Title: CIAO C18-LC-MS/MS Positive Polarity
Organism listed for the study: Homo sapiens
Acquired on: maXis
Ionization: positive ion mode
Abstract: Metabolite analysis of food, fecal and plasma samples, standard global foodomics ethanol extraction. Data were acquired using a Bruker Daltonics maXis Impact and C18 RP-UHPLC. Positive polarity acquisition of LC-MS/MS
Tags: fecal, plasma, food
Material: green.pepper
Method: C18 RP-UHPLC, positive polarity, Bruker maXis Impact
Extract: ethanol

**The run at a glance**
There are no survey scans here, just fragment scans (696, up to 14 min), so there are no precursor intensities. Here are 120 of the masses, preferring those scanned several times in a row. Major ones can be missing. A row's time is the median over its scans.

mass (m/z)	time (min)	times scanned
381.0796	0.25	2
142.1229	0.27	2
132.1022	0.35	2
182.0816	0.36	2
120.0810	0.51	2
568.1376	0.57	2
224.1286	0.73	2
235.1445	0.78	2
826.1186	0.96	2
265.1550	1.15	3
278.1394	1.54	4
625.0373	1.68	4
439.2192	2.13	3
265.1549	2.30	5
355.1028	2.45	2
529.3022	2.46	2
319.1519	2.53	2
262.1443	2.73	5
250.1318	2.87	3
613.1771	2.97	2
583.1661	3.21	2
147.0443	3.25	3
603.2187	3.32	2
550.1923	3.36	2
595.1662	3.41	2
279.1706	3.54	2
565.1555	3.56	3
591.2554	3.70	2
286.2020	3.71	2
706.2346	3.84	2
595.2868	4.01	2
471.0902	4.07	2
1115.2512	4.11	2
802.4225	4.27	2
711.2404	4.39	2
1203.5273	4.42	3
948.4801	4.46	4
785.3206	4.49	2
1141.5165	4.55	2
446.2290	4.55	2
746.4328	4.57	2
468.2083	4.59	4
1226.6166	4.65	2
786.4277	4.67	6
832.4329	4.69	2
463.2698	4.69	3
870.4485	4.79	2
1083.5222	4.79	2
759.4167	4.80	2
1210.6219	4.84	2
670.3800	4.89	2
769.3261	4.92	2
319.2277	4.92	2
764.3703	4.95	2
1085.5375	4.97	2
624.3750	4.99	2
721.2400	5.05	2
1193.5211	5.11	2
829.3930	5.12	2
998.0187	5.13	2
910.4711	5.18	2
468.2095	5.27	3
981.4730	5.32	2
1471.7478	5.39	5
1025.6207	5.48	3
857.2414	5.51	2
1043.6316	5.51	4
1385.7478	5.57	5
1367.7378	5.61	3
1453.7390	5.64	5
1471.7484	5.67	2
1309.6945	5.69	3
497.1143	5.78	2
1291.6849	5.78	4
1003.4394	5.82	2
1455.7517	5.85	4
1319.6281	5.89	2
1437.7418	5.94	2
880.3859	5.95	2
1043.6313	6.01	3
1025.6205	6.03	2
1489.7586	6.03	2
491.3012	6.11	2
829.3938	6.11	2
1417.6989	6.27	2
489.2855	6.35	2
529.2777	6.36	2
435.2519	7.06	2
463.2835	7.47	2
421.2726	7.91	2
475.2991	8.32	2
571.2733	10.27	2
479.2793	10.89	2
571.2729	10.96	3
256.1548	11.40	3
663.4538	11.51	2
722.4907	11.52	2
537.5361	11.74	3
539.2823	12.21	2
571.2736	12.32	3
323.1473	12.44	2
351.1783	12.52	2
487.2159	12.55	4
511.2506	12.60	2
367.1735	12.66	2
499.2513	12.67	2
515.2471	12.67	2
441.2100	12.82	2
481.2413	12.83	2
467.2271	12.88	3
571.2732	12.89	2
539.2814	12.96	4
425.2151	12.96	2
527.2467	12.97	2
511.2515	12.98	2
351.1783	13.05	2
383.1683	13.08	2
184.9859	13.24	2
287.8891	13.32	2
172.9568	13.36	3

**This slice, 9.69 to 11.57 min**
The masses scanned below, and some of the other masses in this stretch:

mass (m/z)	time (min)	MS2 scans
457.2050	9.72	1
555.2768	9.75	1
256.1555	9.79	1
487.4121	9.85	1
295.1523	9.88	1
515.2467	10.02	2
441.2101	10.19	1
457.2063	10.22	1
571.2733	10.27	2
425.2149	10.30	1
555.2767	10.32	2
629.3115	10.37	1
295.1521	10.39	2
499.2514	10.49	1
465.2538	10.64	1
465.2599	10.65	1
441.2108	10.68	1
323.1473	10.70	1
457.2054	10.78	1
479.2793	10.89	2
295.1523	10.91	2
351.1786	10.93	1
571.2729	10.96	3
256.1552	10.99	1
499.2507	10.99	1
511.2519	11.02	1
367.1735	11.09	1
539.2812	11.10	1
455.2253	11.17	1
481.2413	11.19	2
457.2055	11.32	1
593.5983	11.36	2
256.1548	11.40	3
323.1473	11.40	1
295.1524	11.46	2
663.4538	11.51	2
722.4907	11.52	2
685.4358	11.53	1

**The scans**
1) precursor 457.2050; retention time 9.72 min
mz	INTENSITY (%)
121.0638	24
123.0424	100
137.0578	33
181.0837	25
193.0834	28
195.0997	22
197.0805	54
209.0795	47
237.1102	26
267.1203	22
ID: C20H34NaO10+; most likely C20H34O10 as [M+Na]+. No structure assigned. Estimated probability 0.82.
Peak formulas, by exact mass:
- m/z 123.0424 C5H8NaO2+
- m/z 137.0578 C6H10NaO2+
- m/z 181.0837 C8H14NaO3+
- m/z 193.0834 C9H14NaO3+
- m/z 195.0997 C9H16NaO3+
- m/z 197.0805 C10H13O4+
- m/z 209.0795 C9H14NaO4+
- m/z 237.1102 C11H18NaO4+
- m/z 267.1203 C12H20NaO5+ (loss of C8H14O5)

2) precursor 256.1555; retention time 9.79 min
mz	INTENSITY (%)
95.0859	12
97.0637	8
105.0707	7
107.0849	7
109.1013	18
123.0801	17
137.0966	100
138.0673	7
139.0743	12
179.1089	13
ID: Ion formula C13H22NO4+; adduct and structure open. Estimated probability 0.97.
Peak formulas, by exact mass:
- m/z 95.0859 C7H11+ (loss of C6H11NO4)
- m/z 105.0707 C8H9+ (loss of C5H13NO4)
- m/z 107.0849 C8H11+ (loss of C5H11NO4)
- m/z 109.1013 C8H13+ (loss of C5H9NO4)
- m/z 123.0801 C8H11O+ (loss of C5H11NO3)
- m/z 137.0966 C9H13O+ (loss of C4H9NO3)

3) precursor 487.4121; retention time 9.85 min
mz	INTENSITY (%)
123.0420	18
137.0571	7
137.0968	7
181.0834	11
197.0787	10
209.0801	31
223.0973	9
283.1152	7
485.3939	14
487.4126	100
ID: Small ions: 137.0968 C9H13O+. No formula scored well. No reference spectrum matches.

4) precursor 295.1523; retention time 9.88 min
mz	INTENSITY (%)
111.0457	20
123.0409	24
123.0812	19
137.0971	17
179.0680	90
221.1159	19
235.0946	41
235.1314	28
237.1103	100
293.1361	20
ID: Tentative composition C14H24NaO5+. A better scan would help confirm this. Estimated probability 0.78.
Possible structures for C14H24O5 [M+Na]+ (probability):
- 1,2-bis[(4S)-2,2-dimethyl-1,3-dioxolan-4-yl]but-3-en-2-ol, C=CC(O)(CC1COC(C)(C)O1)C1COC(C)(C)O1 (12%)
- something else (88%)
Peak formulas, by exact mass:
- m/z 123.0812 C8H11O+ (loss of C6H13NaO4)
- m/z 137.0971 C9H13O+ (loss of C5H11NaO4)
- m/z 179.0680 C8H12NaO3+ (loss of C6H12O2)
- m/z 221.1159 C11H18NaO3+ (loss of C3H6O2)
- m/z 235.0946 C11H16NaO4+ (loss of C3H8O)
- m/z 235.1314 C12H20NaO3+ (loss of C2H4O2)
- m/z 237.1103 C11H18NaO4+ (loss of C3H6O)

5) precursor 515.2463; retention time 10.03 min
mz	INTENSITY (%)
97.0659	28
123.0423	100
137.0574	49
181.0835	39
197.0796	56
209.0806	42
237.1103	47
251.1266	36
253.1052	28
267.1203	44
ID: Tentative composition C21H35N6O9+. This spectrum alone may not be enough to confirm it. Estimated probability 0.76.
Peak formulas, by exact mass:
- m/z 97.0659 C6H9O+
- m/z 181.0835 C6H9N6O+
- m/z 197.0796 C8H11N3O3+•
- m/z 209.0806 C11H13O4+
- m/z 237.1103 C9H13N6O2+
- m/z 251.1266 C10H15N6O2+
- m/z 253.1052 C9H13N6O3+

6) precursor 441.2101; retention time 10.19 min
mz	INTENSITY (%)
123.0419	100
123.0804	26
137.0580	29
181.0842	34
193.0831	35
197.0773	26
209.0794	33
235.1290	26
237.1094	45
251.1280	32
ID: C20H34NaO9+; most likely C20H34O9 as [M+Na]+. No structure assigned. Estimated probability 0.83.
Peak formulas, by exact mass:
- m/z 123.0419 C5H8NaO2+
- m/z 123.0804 C8H11O+
- m/z 137.0580 C6H10NaO2+
- m/z 181.0842 C8H14NaO3+
- m/z 193.0831 C9H14NaO3+
- m/z 209.0794 C9H14NaO4+
- m/z 237.1094 C11H18NaO4+
- m/z 251.1280 C14H19O4+

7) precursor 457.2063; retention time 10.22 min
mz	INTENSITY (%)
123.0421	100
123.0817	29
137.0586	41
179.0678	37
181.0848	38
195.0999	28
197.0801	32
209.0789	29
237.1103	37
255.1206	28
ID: C20H34NaO10+; most likely C20H34O10 as [M+Na]+. No structure assigned. Estimated probability 0.82.
Peak formulas, by exact mass:
- m/z 123.0421 C5H8NaO2+
- m/z 123.0817 C8H11O+
- m/z 137.0586 C6H10NaO2+
- m/z 179.0678 C8H12NaO3+
- m/z 181.0848 C8H14NaO3+
- m/z 195.0999 C9H16NaO3+
- m/z 209.0789 C9H14NaO4+
- m/z 237.1103 C11H18NaO4+
- m/z 255.1206 C11H20NaO5+

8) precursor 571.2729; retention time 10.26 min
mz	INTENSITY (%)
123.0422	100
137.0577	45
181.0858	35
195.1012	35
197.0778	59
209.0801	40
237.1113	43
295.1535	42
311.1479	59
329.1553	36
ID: No formula scored well. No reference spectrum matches.

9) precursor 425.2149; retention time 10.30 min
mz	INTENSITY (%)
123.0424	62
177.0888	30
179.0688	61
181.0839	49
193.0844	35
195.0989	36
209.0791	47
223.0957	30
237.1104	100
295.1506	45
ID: C20H34NaO8+; most likely C20H34O8 as [M+Na]+. No structure assigned. Estimated probability 0.90.
Peak formulas, by exact mass:
- m/z 123.0424 C5H8NaO2+
- m/z 177.0888 C9H14NaO2+
- m/z 179.0688 C8H12NaO3+
- m/z 181.0839 C8H14NaO3+
- m/z 193.0844 C9H14NaO3+
- m/z 195.0989 C9H16NaO3+
- m/z 209.0791 C9H14NaO4+
- m/z 237.1104 C11H18NaO4+ (loss of C9H16O4)

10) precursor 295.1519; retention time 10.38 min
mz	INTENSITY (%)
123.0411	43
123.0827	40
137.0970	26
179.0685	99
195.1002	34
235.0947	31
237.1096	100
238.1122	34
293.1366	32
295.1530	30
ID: Tentative composition C14H24NaO5+. A better scan would help confirm this. Estimated probability 0.77.
Possible structures for C14H24O5 [M+Na]+ (probability):
- 1,2-bis[(4S)-2,2-dimethyl-1,3-dioxolan-4-yl]but-3-en-2-ol, C=CC(O)(CC1COC(C)(C)O1)C1COC(C)(C)O1 (12%)
- something else (88%)
Peak formulas, by exact mass:
- m/z 123.0411 C5H8NaO2+ (loss of C9H16O3)
- m/z 137.0970 C9H13O+ (loss of C5H11NaO4)
- m/z 179.0685 C8H12NaO3+ (loss of C6H12O2)
- m/z 195.1002 C9H16NaO3+ (loss of C5H8O2)
- m/z 235.0947 C11H16NaO4+ (loss of C3H8O)
- m/z 237.1096 C11H18NaO4+ (loss of C3H6O)
- m/z 295.1530 precursor

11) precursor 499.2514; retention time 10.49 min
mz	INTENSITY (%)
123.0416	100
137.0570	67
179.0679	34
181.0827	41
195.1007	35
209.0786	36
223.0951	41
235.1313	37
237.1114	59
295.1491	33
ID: No formula scored well. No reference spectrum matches.

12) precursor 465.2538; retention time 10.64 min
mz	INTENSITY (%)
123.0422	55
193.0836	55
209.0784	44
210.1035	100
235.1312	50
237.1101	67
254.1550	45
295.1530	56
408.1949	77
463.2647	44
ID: No formula scored well. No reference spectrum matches.

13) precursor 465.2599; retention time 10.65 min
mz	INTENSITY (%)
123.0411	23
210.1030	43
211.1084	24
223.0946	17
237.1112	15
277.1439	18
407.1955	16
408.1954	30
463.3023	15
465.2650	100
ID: No formula scored well. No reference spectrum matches.

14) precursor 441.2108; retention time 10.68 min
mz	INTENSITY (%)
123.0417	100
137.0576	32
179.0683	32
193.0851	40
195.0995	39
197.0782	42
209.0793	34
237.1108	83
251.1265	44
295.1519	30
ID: C20H34NaO9+; most likely C20H34O9 as [M+Na]+. No structure assigned. Estimated probability 0.83.
Peak formulas, by exact mass:
- m/z 123.0417 C5H8NaO2+
- m/z 137.0576 C6H10NaO2+
- m/z 179.0683 C8H12NaO3+
- m/z 195.0995 C9H16NaO3+
- m/z 197.0782 C8H14NaO4+
- m/z 209.0793 C9H14NaO4+
- m/z 237.1108 C11H18NaO4+
- m/z 251.1265 C12H20NaO4+ (loss of C8H14O5)
- m/z 295.1519 C14H24NaO5+ (loss of C6H10O4)

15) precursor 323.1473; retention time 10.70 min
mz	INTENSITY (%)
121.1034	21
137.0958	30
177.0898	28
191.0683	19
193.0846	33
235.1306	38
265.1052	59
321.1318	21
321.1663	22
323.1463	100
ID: Tentative composition C15H24NaO6+. Estimated probability 0.79.
Peak formulas, by exact mass:
- m/z 137.0958 C9H13O+ (loss of C6H11NaO5)
- m/z 177.0898 C9H14NaO2+ (loss of C6H10O4)
- m/z 191.0683 C9H12NaO3+ (loss of C6H12O3)
- m/z 193.0846 C9H14NaO3+ (loss of C6H10O3)
- m/z 235.1306 C12H20NaO3+ (loss of C3H4O3)
- m/z 265.1052 C12H18NaO5+ (loss of C3H6O)
- m/z 323.1463 precursor

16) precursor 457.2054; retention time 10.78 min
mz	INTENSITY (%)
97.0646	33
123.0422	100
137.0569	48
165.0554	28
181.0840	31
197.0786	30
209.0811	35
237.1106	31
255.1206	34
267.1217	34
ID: Tentative composition C20H34NaO10+. This spectrum alone may not be enough to confirm it. Estimated probability 0.58.
Peak formulas, by exact mass:
- m/z 97.0646 C6H9O+
- m/z 123.0422 C5H8NaO2+
- m/z 137.0569 C6H10NaO2+
- m/z 165.0554 C9H9O3+
- m/z 181.0840 C8H14NaO3+
- m/z 197.0786 C8H14NaO4+
- m/z 209.0811 C11H13O4+
- m/z 237.1106 C11H18NaO4+
- m/z 255.1206 C11H20NaO5+
- m/z 267.1217 C12H20NaO5+ (loss of C8H14O5)

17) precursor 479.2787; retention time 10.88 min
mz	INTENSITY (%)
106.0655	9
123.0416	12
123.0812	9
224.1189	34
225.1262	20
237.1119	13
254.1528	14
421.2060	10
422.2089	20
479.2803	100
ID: Small ions: 123.0812 C8H11O+, 106.0655 C7H8N+. No formula scored well. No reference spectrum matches.

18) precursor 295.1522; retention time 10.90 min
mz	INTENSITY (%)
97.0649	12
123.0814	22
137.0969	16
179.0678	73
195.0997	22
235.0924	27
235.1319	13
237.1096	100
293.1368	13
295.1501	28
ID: [M+H]+ of C12H18N6O3; best candidate, uncertain: Puromycin aminonucleoside, CN(C)c1ncnc2c1ncn2C1OC(CO)C(N)C1O. This spectrum alone may not be enough to confirm it. Estimated probability 0.52.
Possible structures for C12H18N6O3 [M+H]+ (probability):
- Puromycin aminonucleoside, CN(C)c1ncnc2c1ncn2C1OC(CO)C(N)C1O (52%)
- CN(C)c1ncnc2c1ncn2C1OC(CO)C(O)C1N (3%)
- something else (45%)
Peak formulas, by exact mass:
- m/z 97.0649 C6H9O+ (loss of C6H10N6O2)
- m/z 123.0814 C8H11O+ (loss of C4H8N6O2)
- m/z 179.0678 C6H7N6O+ (loss of C6H12O2)
- m/z 195.0997 C7H11N6O+ (loss of C5H8O2)
- m/z 237.1096 C9H13N6O2+ (loss of C3H6O)
- m/z 295.1501 precursor

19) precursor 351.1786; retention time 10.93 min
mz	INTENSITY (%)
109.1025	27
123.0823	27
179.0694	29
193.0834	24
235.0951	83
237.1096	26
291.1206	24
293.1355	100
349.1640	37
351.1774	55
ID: C17H28NaO6+; most likely C17H28O6 as [M+Na]+. No structure assigned. Estimated probability 0.80.
Peak formulas, by exact mass:
- m/z 193.0834 C9H14NaO3+ (loss of C8H14O3)
- m/z 235.0951 C11H16NaO4+ (loss of C6H12O2)
- m/z 237.1096 C11H18NaO4+ (loss of C6H10O2)
- m/z 291.1206 C14H20NaO5+ (loss of C3H8O)
- m/z 293.1355 C14H22NaO5+ (loss of C3H6O)
- m/z 351.1774 precursor

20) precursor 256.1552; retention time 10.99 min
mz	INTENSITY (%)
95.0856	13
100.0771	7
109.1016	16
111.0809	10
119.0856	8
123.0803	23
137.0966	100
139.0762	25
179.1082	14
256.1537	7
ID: Ion formula C13H22NO4+; adduct and structure open. Estimated probability 0.97.
Peak formulas, by exact mass:
- m/z 95.0856 C7H11+ (loss of C6H11NO4)
- m/z 109.1016 C8H13+ (loss of C5H9NO4)
- m/z 111.0809 C7H11O+ (loss of C6H11NO3)
- m/z 119.0856 C9H11+ (loss of C4H11NO4)
- m/z 123.0803 C8H11O+ (loss of C5H11NO3)
- m/z 137.0966 C9H13O+ (loss of C4H9NO3)
- m/z 139.0762 C8H11O2+ (loss of C5H11NO2)
- m/z 256.1537 precursor

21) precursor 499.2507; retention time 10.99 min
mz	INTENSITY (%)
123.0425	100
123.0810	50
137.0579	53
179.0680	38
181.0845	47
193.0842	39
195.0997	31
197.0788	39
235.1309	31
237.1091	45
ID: Small ions: 123.0810 C8H11O+. No formula scored well. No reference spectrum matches.

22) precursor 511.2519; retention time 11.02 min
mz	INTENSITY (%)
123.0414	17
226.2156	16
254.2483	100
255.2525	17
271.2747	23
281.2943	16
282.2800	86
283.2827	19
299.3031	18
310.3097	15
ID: Tentative composition C22H35N6O8+. This spectrum alone may not be enough to confirm it. Estimated probability 0.78.
Possible structures for C22H34N6O8 [M+H]+ (probability):
- CC(NC(=O)C1CCCN1C(=O)CNC(=O)C1CC(O)CN1C(=O)C1CCCN1C(=O)CN)C(=O)O (52%)
- something else (48%)
Peak formulas, by exact mass:
- m/z 254.2483 C16H32NO+

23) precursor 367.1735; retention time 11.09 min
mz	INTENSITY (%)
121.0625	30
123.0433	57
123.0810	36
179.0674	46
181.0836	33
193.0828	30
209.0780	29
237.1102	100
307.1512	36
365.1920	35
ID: Tentative composition C17H28NaO7+. Estimated probability 0.53.
Peak formulas, by exact mass:
- m/z 121.0625 C6H10NaO+
- m/z 123.0810 C8H11O+
- m/z 179.0674 C8H12NaO3+ (loss of C9H16O4)
- m/z 181.0836 C8H14NaO3+ (loss of C9H14O4)
- m/z 209.0780 C9H14NaO4+ (loss of C8H14O3)
- m/z 237.1102 C11H18NaO4+ (loss of C6H10O3)
- m/z 307.1512 C15H24NaO5+ (loss of C2H4O2)

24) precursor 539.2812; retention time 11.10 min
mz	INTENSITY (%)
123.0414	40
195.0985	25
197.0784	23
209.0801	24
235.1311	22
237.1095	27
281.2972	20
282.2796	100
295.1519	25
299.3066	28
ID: No formula scored well. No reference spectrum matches.

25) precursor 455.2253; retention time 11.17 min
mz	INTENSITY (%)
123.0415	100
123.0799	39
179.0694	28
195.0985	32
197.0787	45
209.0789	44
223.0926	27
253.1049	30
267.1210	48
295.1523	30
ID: Tentative composition C21H36NaO9+. This spectrum alone may not be enough to confirm it. Estimated probability 0.56.
Peak formulas, by exact mass:
- m/z 123.0415 C5H8NaO2+
- m/z 123.0799 C8H11O+
- m/z 197.0787 C8H14NaO4+
- m/z 209.0789 C9H14NaO4+
- m/z 253.1049 C11H18NaO5+
- m/z 267.1210 C12H20NaO5+ (loss of C9H16O4)
- m/z 295.1523 C14H24NaO5+ (loss of C7H12O4)

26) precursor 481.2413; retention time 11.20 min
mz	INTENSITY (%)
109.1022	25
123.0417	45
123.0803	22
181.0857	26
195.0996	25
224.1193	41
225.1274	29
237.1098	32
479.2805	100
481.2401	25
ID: No formula scored well. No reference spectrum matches.

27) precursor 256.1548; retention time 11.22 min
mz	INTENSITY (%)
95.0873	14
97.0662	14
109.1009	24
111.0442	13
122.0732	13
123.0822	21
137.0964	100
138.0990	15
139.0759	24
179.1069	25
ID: Ion formula C13H22NO4+; adduct and structure open. Estimated probability 0.97.
Peak formulas, by exact mass:
- m/z 109.1009 C8H13+ (loss of C5H9NO4)
- m/z 111.0442 C6H7O2+ (loss of C7H15NO2)
- m/z 122.0732 C8H10O+•
- m/z 137.0964 C9H13O+ (loss of C4H9NO3)
- m/z 139.0759 C8H11O2+ (loss of C5H11NO2)
- m/z 179.1069 C11H15O2+ (loss of C2H7NO2)

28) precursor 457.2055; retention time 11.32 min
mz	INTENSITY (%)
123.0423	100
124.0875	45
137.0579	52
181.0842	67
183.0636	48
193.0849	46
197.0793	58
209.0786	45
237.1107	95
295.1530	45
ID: Losses from the precursor: C6H10O5 to 295.1530. Small ions: 124.0875 C6H10N3+. No formula scored well. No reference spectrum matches.

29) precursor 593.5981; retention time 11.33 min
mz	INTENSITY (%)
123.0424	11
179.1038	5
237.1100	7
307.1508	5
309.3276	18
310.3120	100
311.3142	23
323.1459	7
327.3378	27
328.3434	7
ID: [M+H]+ of C38H76N2O2; a weak lead is CCCCCCCCCCCCCCCCCC(=O)NCCNC(=O)CCCCCCCCCCCCCCCCC or something close to it. A better scan would help confirm this. Estimated probability 0.63.
Peak formulas, by exact mass:
- m/z 309.3276 C20H41N2+
- m/z 310.3120 C20H40NO+
- m/z 327.3378 C20H43N2O+

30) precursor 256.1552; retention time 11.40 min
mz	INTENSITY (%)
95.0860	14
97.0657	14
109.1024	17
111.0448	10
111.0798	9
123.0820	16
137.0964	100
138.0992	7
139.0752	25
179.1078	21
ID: Ion formula C13H22NO4+; adduct and structure open. Estimated probability 0.97.
Peak formulas, by exact mass:
- m/z 95.0860 C7H11+ (loss of C6H11NO4)
- m/z 97.0657 C6H9O+ (loss of C7H13NO3)
- m/z 109.1024 C8H13+ (loss of C5H9NO4)
- m/z 111.0448 C6H7O2+ (loss of C7H15NO2)
- m/z 111.0798 C7H11O+ (loss of C6H11NO3)
- m/z 137.0964 C9H13O+ (loss of C4H9NO3)
- m/z 139.0752 C8H11O2+ (loss of C5H11NO2)
- m/z 179.1078 C11H15O2+ (loss of C2H7NO2)

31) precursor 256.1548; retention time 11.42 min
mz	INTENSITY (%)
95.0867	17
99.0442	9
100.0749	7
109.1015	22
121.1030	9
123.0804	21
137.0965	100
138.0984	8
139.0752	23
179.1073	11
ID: Ion formula C13H22NO4+; adduct and structure open. Estimated probability 0.97.
Peak formulas, by exact mass:
- m/z 95.0867 C7H11+ (loss of C6H11NO4)
- m/z 99.0442 C5H7O2+ (loss of C8H15NO2)
- m/z 109.1015 C8H13+ (loss of C5H9NO4)
- m/z 123.0804 C8H11O+ (loss of C5H11NO3)
- m/z 137.0965 C9H13O+ (loss of C4H9NO3)
- m/z 139.0752 C8H11O2+ (loss of C5H11NO2)
- m/z 179.1073 C11H15O2+ (loss of C2H7NO2)

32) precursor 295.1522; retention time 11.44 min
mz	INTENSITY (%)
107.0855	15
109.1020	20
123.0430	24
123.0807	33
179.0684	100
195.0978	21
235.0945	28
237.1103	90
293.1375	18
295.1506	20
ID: Tentative composition C14H24NaO5+. This spectrum alone may not be enough to confirm it. Estimated probability 0.57.
Possible structures for C14H24O5 [M+Na]+ (probability):
- CC(=O)OC1CC(C(C)(C)O)C(OC(C)=O)CC1C (17%)
- CC(=O)OCC(C)C1OCC(OC(C)=O)C(C)C1C (3%)
- CCC1(C(C)C)OC(OC(C)=O)C(OC(C)=O)C1C (3%)
- something else (77%)
Peak formulas, by exact mass:
- m/z 107.0855 C8H11+ (loss of C6H13NaO5)
- m/z 109.1020 C8H13+ (loss of C6H11NaO5)
- m/z 123.0807 C8H11O+ (loss of C6H13NaO4)
- m/z 179.0684 C8H12NaO3+ (loss of C6H12O2)
- m/z 235.0945 C11H16NaO4+ (loss of C3H8O)
- m/z 237.1103 C11H18NaO4+ (loss of C3H6O)
- m/z 295.1506 precursor

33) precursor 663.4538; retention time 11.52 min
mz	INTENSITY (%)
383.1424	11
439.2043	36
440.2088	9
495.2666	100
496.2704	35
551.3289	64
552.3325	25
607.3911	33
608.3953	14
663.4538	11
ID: Tris(2,4-di-tert-butylphenyl)phosphate, C42H63O4P, [M+H]+, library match (level 2). SMILES CC(C)(C)c1ccc(OP(=O)(Oc2ccc(C(C)(C)C)cc2C(C)(C)C)Oc2ccc(C(C)(C)C)cc2C(C)(C)C)c(C(C)(C)C)c1. Belongs to Organic phosphoric acids and derivatives.
Peak formulas, by exact mass:
- m/z 383.1424 C22H24O4P+
- m/z 439.2043 C26H32O4P+
- m/z 495.2666 C30H40O4P+ (loss of C12H24)
- m/z 551.3289 C34H48O4P+ (loss of C8H16)
- m/z 607.3911 C38H56O4P+ (loss of C4H8)
- m/z 663.4538 precursor

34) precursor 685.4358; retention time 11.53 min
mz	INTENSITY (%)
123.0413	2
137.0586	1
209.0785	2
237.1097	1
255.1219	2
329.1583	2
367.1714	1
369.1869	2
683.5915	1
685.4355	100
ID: Comes out with scan 33, and together they fit one molecule, C42H63O4P, as [M+H]+ there and [M+Na]+ here. The ion is then C42H63NaO4P+.

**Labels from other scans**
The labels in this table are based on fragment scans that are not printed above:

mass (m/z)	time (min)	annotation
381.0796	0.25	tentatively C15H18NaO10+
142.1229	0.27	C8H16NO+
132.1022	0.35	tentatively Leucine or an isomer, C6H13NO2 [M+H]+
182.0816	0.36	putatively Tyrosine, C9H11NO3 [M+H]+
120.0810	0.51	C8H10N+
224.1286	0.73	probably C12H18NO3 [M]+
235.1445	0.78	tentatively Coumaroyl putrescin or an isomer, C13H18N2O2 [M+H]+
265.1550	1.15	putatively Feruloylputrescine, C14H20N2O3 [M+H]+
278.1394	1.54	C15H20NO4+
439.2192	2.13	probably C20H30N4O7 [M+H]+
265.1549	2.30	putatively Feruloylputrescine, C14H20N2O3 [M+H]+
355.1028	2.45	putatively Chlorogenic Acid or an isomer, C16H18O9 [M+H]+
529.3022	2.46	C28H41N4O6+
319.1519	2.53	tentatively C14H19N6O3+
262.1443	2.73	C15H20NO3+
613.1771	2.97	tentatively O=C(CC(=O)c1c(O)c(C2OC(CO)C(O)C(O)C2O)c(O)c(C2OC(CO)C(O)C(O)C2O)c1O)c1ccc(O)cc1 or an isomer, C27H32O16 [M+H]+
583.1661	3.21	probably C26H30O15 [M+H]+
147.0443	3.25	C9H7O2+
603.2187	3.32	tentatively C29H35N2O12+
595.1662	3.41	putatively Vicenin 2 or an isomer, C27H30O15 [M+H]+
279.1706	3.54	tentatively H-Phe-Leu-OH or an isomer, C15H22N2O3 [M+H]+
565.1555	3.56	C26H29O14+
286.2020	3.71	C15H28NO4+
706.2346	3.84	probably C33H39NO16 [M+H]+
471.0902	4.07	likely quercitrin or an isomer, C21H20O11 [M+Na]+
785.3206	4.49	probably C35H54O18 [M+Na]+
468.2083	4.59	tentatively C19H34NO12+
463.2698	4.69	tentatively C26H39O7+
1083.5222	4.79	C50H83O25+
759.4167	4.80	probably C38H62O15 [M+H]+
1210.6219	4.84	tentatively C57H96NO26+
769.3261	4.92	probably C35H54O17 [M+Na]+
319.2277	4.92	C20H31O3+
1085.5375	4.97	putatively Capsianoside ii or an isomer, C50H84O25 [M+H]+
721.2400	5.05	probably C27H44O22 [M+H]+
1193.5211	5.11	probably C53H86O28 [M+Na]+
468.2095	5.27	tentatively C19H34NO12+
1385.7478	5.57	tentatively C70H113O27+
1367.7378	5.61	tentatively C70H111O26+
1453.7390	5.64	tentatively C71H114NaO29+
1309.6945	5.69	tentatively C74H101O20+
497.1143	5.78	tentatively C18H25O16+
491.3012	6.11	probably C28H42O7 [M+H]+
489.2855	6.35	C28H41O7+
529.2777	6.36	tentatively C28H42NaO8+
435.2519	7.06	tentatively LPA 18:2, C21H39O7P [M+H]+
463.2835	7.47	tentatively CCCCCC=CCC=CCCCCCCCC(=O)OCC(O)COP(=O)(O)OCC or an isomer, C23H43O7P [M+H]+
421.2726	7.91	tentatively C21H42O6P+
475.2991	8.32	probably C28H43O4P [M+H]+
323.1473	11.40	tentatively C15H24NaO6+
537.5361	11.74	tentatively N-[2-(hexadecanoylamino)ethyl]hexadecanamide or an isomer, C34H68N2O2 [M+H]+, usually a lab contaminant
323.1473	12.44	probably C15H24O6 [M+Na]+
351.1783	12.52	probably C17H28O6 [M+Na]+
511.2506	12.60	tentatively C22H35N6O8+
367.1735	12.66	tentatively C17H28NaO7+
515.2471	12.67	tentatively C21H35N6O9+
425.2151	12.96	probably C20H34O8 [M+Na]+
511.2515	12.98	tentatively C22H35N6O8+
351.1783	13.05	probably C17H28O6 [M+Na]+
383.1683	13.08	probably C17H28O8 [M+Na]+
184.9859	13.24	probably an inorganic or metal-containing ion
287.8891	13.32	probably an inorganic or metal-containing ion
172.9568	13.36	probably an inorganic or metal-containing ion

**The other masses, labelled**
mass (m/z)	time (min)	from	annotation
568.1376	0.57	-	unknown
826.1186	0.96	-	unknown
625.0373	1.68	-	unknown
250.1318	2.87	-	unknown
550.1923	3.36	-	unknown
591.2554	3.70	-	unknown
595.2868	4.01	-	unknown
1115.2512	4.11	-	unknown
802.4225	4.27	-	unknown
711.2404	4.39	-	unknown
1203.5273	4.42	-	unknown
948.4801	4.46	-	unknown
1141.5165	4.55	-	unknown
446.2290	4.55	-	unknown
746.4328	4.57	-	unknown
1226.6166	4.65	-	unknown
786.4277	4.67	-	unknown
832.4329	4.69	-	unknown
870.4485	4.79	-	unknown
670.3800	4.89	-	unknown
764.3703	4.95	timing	probably [M+NH4]+ of the molecule that gives 769.3261 (C35H54O17)
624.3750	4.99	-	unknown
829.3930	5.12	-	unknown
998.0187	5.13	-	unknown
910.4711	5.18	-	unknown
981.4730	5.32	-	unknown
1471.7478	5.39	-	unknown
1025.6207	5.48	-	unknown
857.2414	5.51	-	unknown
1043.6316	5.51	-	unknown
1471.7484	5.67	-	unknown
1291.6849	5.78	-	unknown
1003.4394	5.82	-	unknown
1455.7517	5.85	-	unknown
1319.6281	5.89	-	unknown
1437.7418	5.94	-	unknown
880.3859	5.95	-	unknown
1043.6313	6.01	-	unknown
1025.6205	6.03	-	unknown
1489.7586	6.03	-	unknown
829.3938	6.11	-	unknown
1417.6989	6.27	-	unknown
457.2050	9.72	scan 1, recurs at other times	probably C20H34O10 [M+Na]+ (perhaps background, or a peak's tail)
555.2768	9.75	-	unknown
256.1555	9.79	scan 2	C13H22NO4+
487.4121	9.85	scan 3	unknown
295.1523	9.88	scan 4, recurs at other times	tentatively C14H24NaO5+ (perhaps background, or a peak's tail)
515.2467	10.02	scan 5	tentatively C21H35N6O9+
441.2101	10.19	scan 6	probably C20H34O9 [M+Na]+
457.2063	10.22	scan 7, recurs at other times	probably C20H34O10 [M+Na]+ (perhaps background, or a peak's tail)
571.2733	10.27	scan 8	unknown
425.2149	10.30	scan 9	probably C20H34O8 [M+Na]+
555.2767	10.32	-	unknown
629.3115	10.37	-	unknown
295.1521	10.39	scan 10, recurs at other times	tentatively C14H24NaO5+ (perhaps background, or a peak's tail)
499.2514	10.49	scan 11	unknown
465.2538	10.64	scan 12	unknown
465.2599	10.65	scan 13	unknown
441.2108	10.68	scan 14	probably C20H34O9 [M+Na]+
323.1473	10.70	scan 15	tentatively C15H24NaO6+
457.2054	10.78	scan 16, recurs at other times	tentatively C20H34NaO10+ (perhaps background, or a peak's tail)
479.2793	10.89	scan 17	unknown
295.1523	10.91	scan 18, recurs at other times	tentatively Puromycin aminonucleoside, C12H18N6O3 [M+H]+ (perhaps background, or a peak's tail)
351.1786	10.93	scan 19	probably C17H28O6 [M+Na]+
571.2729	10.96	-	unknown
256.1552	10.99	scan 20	C13H22NO4+
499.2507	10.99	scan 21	unknown
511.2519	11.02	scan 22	tentatively C22H35N6O8+
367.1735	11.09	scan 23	tentatively C17H28NaO7+
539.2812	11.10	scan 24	unknown
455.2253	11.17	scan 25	tentatively C21H36NaO9+
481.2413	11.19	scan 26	unknown
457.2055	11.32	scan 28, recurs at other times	unknown (perhaps background, or a peak's tail)
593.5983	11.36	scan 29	tentatively CCCCCCCCCCCCCCCCCC(=O)NCCNC(=O)CCCCCCCCCCCCCCCCC or an isomer, C38H76N2O2 [M+H]+, usually a lab contaminant
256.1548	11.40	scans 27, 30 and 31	C13H22NO4+
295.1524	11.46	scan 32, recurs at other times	tentatively C14H24NaO5+ (perhaps background, or a peak's tail)
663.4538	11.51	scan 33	putatively Tris(2,4-di-tert-butylphenyl)phosphate, C42H63O4P [M+H]+, usually a lab contaminant
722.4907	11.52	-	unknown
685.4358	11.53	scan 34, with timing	probably [M+Na]+ of the molecule that gives 663.4538 (putatively Tris(2,4-di-tert-butylphenyl)phosphate), usually a lab contaminant
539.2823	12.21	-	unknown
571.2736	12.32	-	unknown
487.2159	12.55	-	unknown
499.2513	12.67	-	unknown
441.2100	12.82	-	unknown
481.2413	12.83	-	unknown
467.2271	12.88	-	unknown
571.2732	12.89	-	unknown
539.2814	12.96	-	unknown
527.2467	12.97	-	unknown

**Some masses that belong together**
- At 4.92 min, 2 masses probably come from one molecule, C35H54O17: 769.3261 [M+Na]+ and 764.3703 [M+NH4]+.
- At 11.51 min, 2 masses probably come from one molecule, putatively Tris(2,4-di-tert-butylphenyl)phosphate (C42H63O4P), usually a lab contaminant: 663.4538 [M+H]+ and 685.4358 [M+Na]+.